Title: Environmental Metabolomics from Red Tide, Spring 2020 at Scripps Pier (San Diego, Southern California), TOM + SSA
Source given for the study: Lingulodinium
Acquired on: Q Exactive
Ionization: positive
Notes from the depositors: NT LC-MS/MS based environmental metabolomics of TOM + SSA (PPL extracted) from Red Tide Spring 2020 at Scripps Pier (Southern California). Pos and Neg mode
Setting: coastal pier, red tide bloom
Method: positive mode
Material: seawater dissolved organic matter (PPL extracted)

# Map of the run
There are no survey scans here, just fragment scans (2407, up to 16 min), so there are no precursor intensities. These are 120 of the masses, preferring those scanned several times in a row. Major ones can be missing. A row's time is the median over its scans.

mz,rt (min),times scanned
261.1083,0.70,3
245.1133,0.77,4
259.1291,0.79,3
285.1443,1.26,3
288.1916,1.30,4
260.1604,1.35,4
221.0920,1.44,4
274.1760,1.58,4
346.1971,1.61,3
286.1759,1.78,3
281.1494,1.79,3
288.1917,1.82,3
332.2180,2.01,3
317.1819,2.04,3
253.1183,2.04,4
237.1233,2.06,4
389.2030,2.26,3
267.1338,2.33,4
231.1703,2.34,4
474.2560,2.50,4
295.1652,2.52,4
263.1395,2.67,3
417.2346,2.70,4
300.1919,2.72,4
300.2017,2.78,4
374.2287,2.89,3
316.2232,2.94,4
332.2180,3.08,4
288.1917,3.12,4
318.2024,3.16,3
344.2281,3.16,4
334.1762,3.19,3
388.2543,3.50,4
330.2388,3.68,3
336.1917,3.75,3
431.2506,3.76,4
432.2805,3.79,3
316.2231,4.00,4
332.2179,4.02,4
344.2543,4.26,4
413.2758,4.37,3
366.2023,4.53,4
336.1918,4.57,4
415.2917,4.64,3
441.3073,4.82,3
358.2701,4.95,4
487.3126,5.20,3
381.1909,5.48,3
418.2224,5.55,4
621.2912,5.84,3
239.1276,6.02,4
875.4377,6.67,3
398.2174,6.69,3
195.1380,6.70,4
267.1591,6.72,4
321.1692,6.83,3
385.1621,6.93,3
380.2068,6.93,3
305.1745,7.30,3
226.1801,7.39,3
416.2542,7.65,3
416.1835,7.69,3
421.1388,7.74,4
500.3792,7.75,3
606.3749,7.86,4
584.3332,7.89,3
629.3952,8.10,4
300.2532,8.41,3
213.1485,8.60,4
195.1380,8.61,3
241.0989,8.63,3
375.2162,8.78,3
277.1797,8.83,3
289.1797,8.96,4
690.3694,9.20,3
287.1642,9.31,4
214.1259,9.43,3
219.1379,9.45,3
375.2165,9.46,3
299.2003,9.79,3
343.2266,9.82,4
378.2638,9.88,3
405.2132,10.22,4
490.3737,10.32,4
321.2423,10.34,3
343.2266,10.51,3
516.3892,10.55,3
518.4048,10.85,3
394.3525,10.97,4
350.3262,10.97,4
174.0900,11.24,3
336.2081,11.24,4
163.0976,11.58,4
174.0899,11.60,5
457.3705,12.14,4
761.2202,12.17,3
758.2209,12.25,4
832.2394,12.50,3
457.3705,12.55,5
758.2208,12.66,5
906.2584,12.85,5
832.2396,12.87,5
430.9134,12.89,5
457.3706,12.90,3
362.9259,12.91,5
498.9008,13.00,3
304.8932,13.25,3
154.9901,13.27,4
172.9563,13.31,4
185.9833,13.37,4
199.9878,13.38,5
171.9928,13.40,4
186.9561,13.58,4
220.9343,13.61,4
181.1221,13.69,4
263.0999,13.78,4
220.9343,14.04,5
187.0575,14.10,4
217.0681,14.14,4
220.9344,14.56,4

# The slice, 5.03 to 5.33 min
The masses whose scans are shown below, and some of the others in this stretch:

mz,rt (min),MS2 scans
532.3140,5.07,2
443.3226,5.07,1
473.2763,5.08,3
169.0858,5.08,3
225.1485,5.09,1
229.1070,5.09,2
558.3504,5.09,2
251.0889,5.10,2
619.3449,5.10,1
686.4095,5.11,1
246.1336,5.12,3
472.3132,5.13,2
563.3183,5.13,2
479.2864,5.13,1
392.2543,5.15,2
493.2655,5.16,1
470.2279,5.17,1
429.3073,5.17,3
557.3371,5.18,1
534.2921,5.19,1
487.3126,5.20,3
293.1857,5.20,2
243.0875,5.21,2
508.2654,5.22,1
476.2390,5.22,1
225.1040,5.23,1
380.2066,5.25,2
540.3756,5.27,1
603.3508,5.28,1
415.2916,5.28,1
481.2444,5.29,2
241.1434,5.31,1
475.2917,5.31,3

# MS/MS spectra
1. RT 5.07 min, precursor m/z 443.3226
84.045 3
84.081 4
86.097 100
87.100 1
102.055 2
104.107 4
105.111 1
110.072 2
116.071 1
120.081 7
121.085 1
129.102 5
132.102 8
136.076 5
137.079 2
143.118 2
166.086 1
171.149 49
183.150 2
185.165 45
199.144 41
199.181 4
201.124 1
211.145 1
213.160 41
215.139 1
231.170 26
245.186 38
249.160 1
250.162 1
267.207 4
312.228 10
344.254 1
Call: Ion C22H43N4O5+, likely [M+H]+ of C22H42N4O5; structure open.
Peak formulas, by exact mass:
312.228 C16H30N3O3+
267.207 C15H27N2O2+
245.186 C12H25N2O3+
231.170 C11H23N2O3+
213.160 C11H21N2O2+
199.144 C10H19N2O2+
185.165 C10H21N2O+
171.149 C9H19N2O+
136.076 C8H10NO+
132.102 C6H14NO2+
129.102 C6H13N2O+
120.081 C8H10N+
104.107 C5H14NO+
86.097 C5H12N+
84.081 C5H10N+

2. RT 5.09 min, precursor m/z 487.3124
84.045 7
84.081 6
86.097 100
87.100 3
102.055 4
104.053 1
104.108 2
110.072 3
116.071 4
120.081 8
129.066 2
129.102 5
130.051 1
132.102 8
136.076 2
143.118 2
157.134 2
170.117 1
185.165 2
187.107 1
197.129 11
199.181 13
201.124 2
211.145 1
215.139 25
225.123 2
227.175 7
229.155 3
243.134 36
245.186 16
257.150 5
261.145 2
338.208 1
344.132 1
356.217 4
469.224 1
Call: Ion C23H43N4O7+, likely [M+H]+ of C23H42N4O7; structure open.
Peak formulas, by exact mass:
257.150 C12H21N2O4+
245.186 C12H25N2O3+
243.134 C11H19N2O4+
227.175 C12H23N2O2+
215.139 C10H19N2O3+
199.181 C11H23N2O+
197.129 C10H17N2O2+
132.102 C6H14NO2+
129.102 C6H13N2O+
120.081 C8H10N+
102.055 C4H8NO2+
86.097 C5H12N+
84.081 C5H10N+
84.045 C4H6NO+

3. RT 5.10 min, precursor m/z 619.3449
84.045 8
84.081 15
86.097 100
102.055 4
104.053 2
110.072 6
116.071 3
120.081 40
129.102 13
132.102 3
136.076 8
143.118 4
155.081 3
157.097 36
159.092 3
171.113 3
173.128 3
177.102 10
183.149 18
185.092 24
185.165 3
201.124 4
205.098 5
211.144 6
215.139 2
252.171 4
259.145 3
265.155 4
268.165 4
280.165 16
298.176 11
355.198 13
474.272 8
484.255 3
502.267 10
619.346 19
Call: Ion C30H47N6O8+, likely [M+H]+ of C30H46N6O8; structure open. Likely class: Polypeptides.
Peak formulas, by exact mass:
619.346 precursor
502.267 C25H36N5O6+
474.272 C24H36N5O5+
355.198 C16H27N4O5+
298.176 C14H24N3O4+
280.165 C14H22N3O3+
268.165 C13H22N3O3+
252.171 C13H22N3O2+
211.144 C11H19N2O2+
205.098 C11H13N2O2+
201.124 C9H17N2O3+
185.092 C8H13N2O3+
183.149 C10H19N2O+
177.102 C10H13N2O+
157.097 C7H13N2O2+
143.118 C7H15N2O+
136.076 C8H10NO+
129.102 C6H13N2O+
120.081 C8H10N+
110.072 C5H8N3+
102.055 C4H8NO2+
86.097 C5H12N+
84.081 C5H10N+
84.045 C4H6NO+

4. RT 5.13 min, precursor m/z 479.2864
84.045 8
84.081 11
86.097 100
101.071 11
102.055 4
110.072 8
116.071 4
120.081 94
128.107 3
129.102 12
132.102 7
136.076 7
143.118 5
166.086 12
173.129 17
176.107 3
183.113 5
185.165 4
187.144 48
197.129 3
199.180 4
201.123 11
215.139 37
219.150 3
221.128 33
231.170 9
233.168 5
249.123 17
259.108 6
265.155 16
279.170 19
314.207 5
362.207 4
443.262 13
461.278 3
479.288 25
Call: Ion C24H39N4O6+, likely [M+H]+ of C24H38N4O6; structure open.
Peak formulas, by exact mass:
479.288 precursor
314.207 C15H28N3O4+
279.170 C15H23N2O3+
265.155 C14H21N2O3+
259.108 C14H15N2O3+
249.123 C13H17N2O3+
231.170 C11H23N2O3+
221.128 C12H17N2O2+
215.139 C10H19N2O3+
201.123 C9H17N2O3+
199.180 C11H23N2O+
187.144 C9H19N2O2+
183.113 C9H15N2O2+
173.129 C8H17N2O2+
166.086 C9H12NO2+
143.118 C7H15N2O+
136.076 C8H10NO+
132.102 C6H14NO2+
129.102 C6H13N2O+
120.081 C8H10N+
116.071 C5H10NO2+
110.072 C5H8N3+
102.055 C4H8NO2+
101.071 C4H9N2O+
86.097 C5H12N+
84.081 C5H10N+
84.045 C4H6NO+

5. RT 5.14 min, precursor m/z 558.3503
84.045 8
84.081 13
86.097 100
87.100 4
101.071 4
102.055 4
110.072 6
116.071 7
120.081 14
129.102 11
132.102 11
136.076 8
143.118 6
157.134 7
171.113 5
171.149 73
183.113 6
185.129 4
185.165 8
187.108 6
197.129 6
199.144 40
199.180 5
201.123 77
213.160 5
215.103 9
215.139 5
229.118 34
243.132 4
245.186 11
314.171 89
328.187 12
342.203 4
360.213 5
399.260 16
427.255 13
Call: Ion C26H48N5O8+, likely [M+H]+ of C26H47N5O8; structure open.
Peak formulas, by exact mass:
427.255 C20H35N4O6+
399.260 C19H35N4O5+
360.213 C16H30N3O6+
328.187 C15H26N3O5+
314.171 C14H24N3O5+
245.186 C12H25N2O3+
229.118 C10H17N2O4+
215.139 C10H19N2O3+
215.103 C9H15N2O4+
213.160 C11H21N2O2+
201.123 C9H17N2O3+
199.180 C11H23N2O+
199.144 C10H19N2O2+
197.129 C10H17N2O2+
187.108 C8H15N2O3+
185.165 C10H21N2O+
185.129 C9H17N2O2+
183.113 C9H15N2O2+
171.149 C9H19N2O+
171.113 C8H15N2O2+
157.134 C8H17N2O+
143.118 C7H15N2O+
136.076 C8H10NO+
132.102 C6H14NO2+
129.102 C6H13N2O+
120.081 C8H10N+
116.071 C5H10NO2+
110.072 C5H8N3+
102.055 C4H8NO2+
101.071 C4H9N2O+
86.097 C5H12N+
84.081 C5H10N+
84.045 C4H6NO+

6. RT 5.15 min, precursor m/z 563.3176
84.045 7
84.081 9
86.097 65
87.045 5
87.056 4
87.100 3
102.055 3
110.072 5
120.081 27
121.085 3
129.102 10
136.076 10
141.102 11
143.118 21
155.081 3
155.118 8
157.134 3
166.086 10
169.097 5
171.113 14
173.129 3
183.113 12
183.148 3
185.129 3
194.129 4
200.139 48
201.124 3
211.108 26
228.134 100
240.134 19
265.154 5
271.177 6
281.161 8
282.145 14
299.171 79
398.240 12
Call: Ion C27H43N6O7+, likely [M+H]+ of C27H42N6O7; structure open. Likely class: Carboxylic acids and derivatives.
Ranked candidates for C27H42N6O7 [M+H]+:
CC(C)CC(NC(=O)C(N)CC(N)=O)C(=O)NC(C)C(=O)NC(C(=O)NC(Cc1ccccc1)C(=O)O)C(C)C (in silico) 20%
none of these 80%
Peak formulas, by exact mass:
398.240 C18H32N5O5+
299.171 C13H23N4O4+
282.145 C13H20N3O4+
281.161 C13H21N4O3+
271.177 C12H23N4O3+
265.154 C14H21N2O3+
240.134 C11H18N3O3+
228.134 C10H18N3O3+
211.108 C10H15N2O3+
200.139 C9H18N3O2+
194.129 C10H16N3O+
183.113 C9H15N2O2+
171.113 C8H15N2O2+
169.097 C8H13N2O2+
166.086 C9H12NO2+
155.118 C8H15N2O+
143.118 C7H15N2O+
141.102 C7H13N2O+
136.076 C8H10NO+
129.102 C6H13N2O+
120.081 C8H10N+
110.072 C5H8N3+
87.045 C4H7O2+
86.097 C5H12N+
84.081 C5H10N+
84.045 C4H6NO+

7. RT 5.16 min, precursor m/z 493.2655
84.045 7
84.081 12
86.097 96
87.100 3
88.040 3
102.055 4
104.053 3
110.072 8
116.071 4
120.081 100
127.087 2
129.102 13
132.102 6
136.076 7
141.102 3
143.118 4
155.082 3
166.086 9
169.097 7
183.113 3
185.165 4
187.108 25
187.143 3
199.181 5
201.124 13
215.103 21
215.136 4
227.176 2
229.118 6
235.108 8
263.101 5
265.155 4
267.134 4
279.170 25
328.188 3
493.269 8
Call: Ion C24H37N4O7+, likely [M+H]+ of C24H36N4O7; structure open. Likely class: Polypeptides.
Peak formulas, by exact mass:
493.269 precursor
279.170 C15H23N2O3+
235.108 C12H15N2O3+
229.118 C10H17N2O4+
215.103 C9H15N2O4+
201.124 C9H17N2O3+
199.181 C11H23N2O+
187.108 C8H15N2O3+
185.165 C10H21N2O+
169.097 C8H13N2O2+
166.086 C9H12NO2+
143.118 C7H15N2O+
136.076 C8H10NO+
132.102 C6H14NO2+
129.102 C6H13N2O+
120.081 C8H10N+
116.071 C5H10NO2+
110.072 C5H8N3+
102.055 C4H8NO2+
86.097 C5H12N+
84.081 C5H10N+
84.045 C4H6NO+

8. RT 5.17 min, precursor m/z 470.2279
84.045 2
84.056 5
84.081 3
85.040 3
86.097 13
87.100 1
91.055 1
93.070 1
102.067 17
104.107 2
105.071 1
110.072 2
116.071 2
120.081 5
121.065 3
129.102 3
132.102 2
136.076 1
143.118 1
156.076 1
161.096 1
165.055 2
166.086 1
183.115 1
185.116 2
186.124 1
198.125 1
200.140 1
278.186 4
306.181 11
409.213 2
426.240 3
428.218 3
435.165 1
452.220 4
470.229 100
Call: Neutral losses: C2H2O to 428.218, CO2 to 426.240. Ranked ion formulas (unconfirmed): C25H32N3O6+, score 0.74. If right, neutral C25H31N3O6, [M+H]+. Assuming C25H32N3O6+: fragment formulas: 452.220 C25H30N3O5+, 428.218 C23H30N3O5+, 426.240 C24H32N3O4+, 409.213 C24H29N2O4+, 306.181 C16H24N3O3+, 278.186 C15H24N3O2+, 200.140 C9H18N3O2+, 198.125 C9H16N3O2+, 186.124 C8H16N3O2+, 166.086 C9H12NO2+, 165.055 C9H9O3+, 161.096 C11H13O+, 156.076 C6H10N3O2+, 143.118 C7H15N2O+, 136.076 C8H10NO+, 132.102 C6H14NO2+, 129.102 C6H13N2O+, 121.065 C8H9O+, 120.081 C8H10N+, 116.071 C5H10NO2+, 110.072 C5H8N3+, 105.071 C8H9+, 104.107 C5H14NO+, 102.067 C3H8N3O+, 93.070 C7H9+, 91.055 C7H7+, 86.097 C5H12N+, 85.040 C3H5N2O+, 84.081 C5H10N+, 84.056 C3H6N3+, 84.045 C4H6NO+. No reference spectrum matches.

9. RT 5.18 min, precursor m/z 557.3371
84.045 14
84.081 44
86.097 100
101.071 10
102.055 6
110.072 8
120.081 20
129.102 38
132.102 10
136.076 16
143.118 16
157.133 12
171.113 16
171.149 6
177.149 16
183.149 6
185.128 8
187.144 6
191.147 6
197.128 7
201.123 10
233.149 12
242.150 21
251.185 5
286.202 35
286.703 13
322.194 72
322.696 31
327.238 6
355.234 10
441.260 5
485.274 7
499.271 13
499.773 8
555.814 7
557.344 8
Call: Fragments with one fitting formula: 171.113 C8H15N2O2+, 157.133 C8H17N2O+, 143.118 C7H15N2O+, 136.076 C8H10NO+, 132.102 C6H14NO2+, 129.102 C6H13N2O+, 120.081 C8H10N+, 110.072 C5H8N3+, 102.055 C4H8NO2+, 101.071 C4H9N2O+, 86.097 C5H12N+, 84.081 C5H10N+, 84.045 C4H6NO+. Often a marker: 136.076 (tyrosine immonium), 120.081 (phenylalanine immonium), 86.097 (leucine or isoleucine immonium); isomers are possible. Ranked ion formulas (unconfirmed): C35H45N2O4+, score 0.37. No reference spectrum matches.

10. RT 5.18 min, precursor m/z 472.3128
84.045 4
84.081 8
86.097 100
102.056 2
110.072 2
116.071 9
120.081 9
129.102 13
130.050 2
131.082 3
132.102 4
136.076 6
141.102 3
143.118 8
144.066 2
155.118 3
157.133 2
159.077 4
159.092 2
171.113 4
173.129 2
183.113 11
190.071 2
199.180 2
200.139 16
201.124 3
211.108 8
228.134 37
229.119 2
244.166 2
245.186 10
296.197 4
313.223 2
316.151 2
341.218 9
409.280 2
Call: Ion C22H42N5O6+, likely [M+H]+ of C22H41N5O6; structure open.
Peak formulas, by exact mass:
341.218 C16H29N4O4+
296.197 C15H26N3O3+
245.186 C12H25N2O3+
228.134 C10H18N3O3+
211.108 C10H15N2O3+
200.139 C9H18N3O2+
183.113 C9H15N2O2+
171.113 C8H15N2O2+
143.118 C7H15N2O+
136.076 C8H10NO+
129.102 C6H13N2O+
120.081 C8H10N+
116.071 C5H10NO2+
86.097 C5H12N+
84.081 C5H10N+

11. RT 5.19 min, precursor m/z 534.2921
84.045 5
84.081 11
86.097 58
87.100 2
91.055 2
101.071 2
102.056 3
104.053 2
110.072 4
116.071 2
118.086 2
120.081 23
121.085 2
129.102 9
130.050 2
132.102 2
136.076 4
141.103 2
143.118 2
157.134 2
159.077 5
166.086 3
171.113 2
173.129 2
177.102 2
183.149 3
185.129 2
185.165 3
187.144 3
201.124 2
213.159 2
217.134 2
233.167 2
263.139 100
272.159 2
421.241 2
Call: Composition C26H40N5O7+; not identified further. Likely class: Polypeptides.
Peak formulas, by exact mass:
263.139 C14H19N2O3+
159.077 C6H11N2O3+
136.076 C8H10NO+
129.102 C6H13N2O+
120.081 C8H10N+
110.072 C5H8N3+
86.097 C5H12N+
84.081 C5H10N+
84.045 C4H6NO+

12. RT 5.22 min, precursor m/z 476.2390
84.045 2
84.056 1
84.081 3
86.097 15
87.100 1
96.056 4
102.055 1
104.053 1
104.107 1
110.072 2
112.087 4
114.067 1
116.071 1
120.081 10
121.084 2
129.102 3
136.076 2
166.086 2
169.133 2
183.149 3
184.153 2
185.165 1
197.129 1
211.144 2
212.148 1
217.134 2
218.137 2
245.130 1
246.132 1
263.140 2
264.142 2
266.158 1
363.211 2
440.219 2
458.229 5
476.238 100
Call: Tentative composition C24H34N3O7+. This ion alone may not settle the call.
Peak formulas, by exact mass:
476.238 precursor
458.229 C24H32N3O6+
440.219 C24H30N3O5+
263.140 C14H19N2O3+
245.130 C14H17N2O2+
217.134 C13H17N2O+
211.144 C11H19N2O2+
197.129 C10H17N2O2+
185.165 C10H21N2O+
183.149 C10H19N2O+
169.133 C9H17N2O+
166.086 C9H12NO2+
136.076 C8H10NO+
129.102 C6H13N2O+
120.081 C8H10N+
116.071 C5H10NO2+
114.067 C4H8N3O+
112.087 C5H10N3+
110.072 C5H8N3+
104.107 C5H14NO+
102.055 C4H8NO2+
96.056 C4H6N3+
86.097 C5H12N+
84.081 C5H10N+
84.056 C3H6N3+
84.045 C4H6NO+

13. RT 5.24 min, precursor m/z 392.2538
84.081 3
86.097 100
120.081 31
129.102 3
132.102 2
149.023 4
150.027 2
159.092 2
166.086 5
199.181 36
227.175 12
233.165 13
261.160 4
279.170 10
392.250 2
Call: Ion C21H34N3O4+, likely [M+H]+ of C21H33N3O4; structure open. Likely class: Polypeptides.
Ranked candidates for C21H33N3O4 [M+H]+:
Leu-Leu-Phe, CC(C)CC(N)C(=O)NC(CC(C)C)C(=O)NC(Cc1ccccc1)C(=O)O 14%
Ile-Leu-Phe, CCC(C)C(N)C(=O)NC(CC(C)C)C(=O)NC(Cc1ccccc1)C(=O)O 5%
Ile-Ile-Phe, CCC(C)C(N)C(=O)NC(C(=O)NC(Cc1ccccc1)C(=O)O)C(C)CC 4%
Leu-Ile-Phe, CCC(C)C(NC(=O)C(N)CC(C)C)C(=O)NC(Cc1ccccc1)C(=O)O 3%
none of these 74%
Peak formulas, by exact mass:
279.170 C15H23N2O3+
233.165 C14H21N2O+
227.175 C12H23N2O2+
199.181 C11H23N2O+
166.086 C9H12NO2+
149.023 C8H5O3+
120.081 C8H10N+
86.097 C5H12N+

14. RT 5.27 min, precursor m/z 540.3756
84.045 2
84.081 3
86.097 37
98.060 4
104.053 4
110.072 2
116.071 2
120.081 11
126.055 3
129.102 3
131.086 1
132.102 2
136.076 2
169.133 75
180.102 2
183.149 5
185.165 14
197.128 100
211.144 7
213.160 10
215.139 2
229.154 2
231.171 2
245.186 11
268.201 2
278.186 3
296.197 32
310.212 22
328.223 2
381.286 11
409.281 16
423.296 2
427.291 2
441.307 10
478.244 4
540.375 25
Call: Ion C27H50N5O6+, likely [M+H]+ of C27H49N5O6; structure open.
Peak formulas, by exact mass:
540.375 precursor
441.307 C22H41N4O5+
409.281 C21H37N4O4+
381.286 C20H37N4O3+
310.212 C16H28N3O3+
296.197 C15H26N3O3+
245.186 C12H25N2O3+
213.160 C11H21N2O2+
211.144 C11H19N2O2+
197.128 C10H17N2O2+
185.165 C10H21N2O+
183.149 C10H19N2O+
169.133 C9H17N2O+
120.081 C8H10N+
98.060 C5H8NO+
86.097 C5H12N+

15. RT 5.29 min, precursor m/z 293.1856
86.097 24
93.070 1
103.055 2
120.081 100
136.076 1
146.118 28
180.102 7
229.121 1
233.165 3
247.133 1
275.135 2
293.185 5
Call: Ion C16H25N2O3+, likely [M+H]+ of C16H24N2O3; structure open. Likely class: Carboxylic acids and derivatives.
Ranked candidates for C16H24N2O3 [M+H]+:
COC(=O)C(CC(C)C)NC(=O)C(N)Cc1ccccc1 46%
COC(=O)C(Cc1ccccc1)NC(=O)C(N)CC(C)C 7%
CCC(C)C(NC(=O)C(N)Cc1ccccc1)C(=O)OC (in silico) 3%
none of these 44%
Peak formulas, by exact mass:
293.185 precursor
180.102 C10H14NO2+
146.118 C7H16NO2+
120.081 C8H10N+
86.097 C5H12N+

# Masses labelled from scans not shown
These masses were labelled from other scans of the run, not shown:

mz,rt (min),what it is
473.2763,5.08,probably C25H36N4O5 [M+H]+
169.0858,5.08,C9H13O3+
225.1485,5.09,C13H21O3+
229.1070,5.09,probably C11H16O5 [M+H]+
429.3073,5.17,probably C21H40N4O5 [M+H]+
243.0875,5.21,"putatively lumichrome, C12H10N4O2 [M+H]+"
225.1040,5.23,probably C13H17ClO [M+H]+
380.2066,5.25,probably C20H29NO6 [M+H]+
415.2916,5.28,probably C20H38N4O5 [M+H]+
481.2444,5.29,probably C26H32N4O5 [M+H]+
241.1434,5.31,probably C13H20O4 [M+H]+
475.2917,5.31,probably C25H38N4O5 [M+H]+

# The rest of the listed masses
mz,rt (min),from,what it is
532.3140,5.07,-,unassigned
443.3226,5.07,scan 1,probably C22H42N4O5 [M+H]+
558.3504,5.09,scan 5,probably C26H47N5O8 [M+H]+
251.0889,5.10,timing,probably [M+Na]+ of the molecule that gives 229.1070 (C11H16O5)
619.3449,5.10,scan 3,probably C30H46N6O8 [M+H]+
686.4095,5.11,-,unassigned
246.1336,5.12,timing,probably [M+NH4]+ of the molecule that gives 229.1070 (C11H16O5)
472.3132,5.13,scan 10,probably C22H41N5O6 [M+H]+
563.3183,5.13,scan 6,probably C27H42N6O7 [M+H]+
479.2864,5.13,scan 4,probably C24H38N4O6 [M+H]+
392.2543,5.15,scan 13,probably C21H33N3O4 [M+H]+
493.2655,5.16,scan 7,probably C24H36N4O7 [M+H]+
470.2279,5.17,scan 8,unassigned
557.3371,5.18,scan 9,unassigned
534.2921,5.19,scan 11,C26H40N5O7+
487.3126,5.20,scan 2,probably C23H42N4O7 [M+H]+
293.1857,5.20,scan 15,probably C16H24N2O3 [M+H]+
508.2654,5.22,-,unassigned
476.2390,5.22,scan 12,tentatively C24H34N3O7+
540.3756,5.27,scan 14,probably C27H49N5O6 [M+H]+
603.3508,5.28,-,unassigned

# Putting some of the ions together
- At 5.09 min, 3 masses probably come from one molecule, C11H16O5: 229.1070 [M+H]+, 251.0889 [M+Na]+ and 246.1336 [M+NH4]+.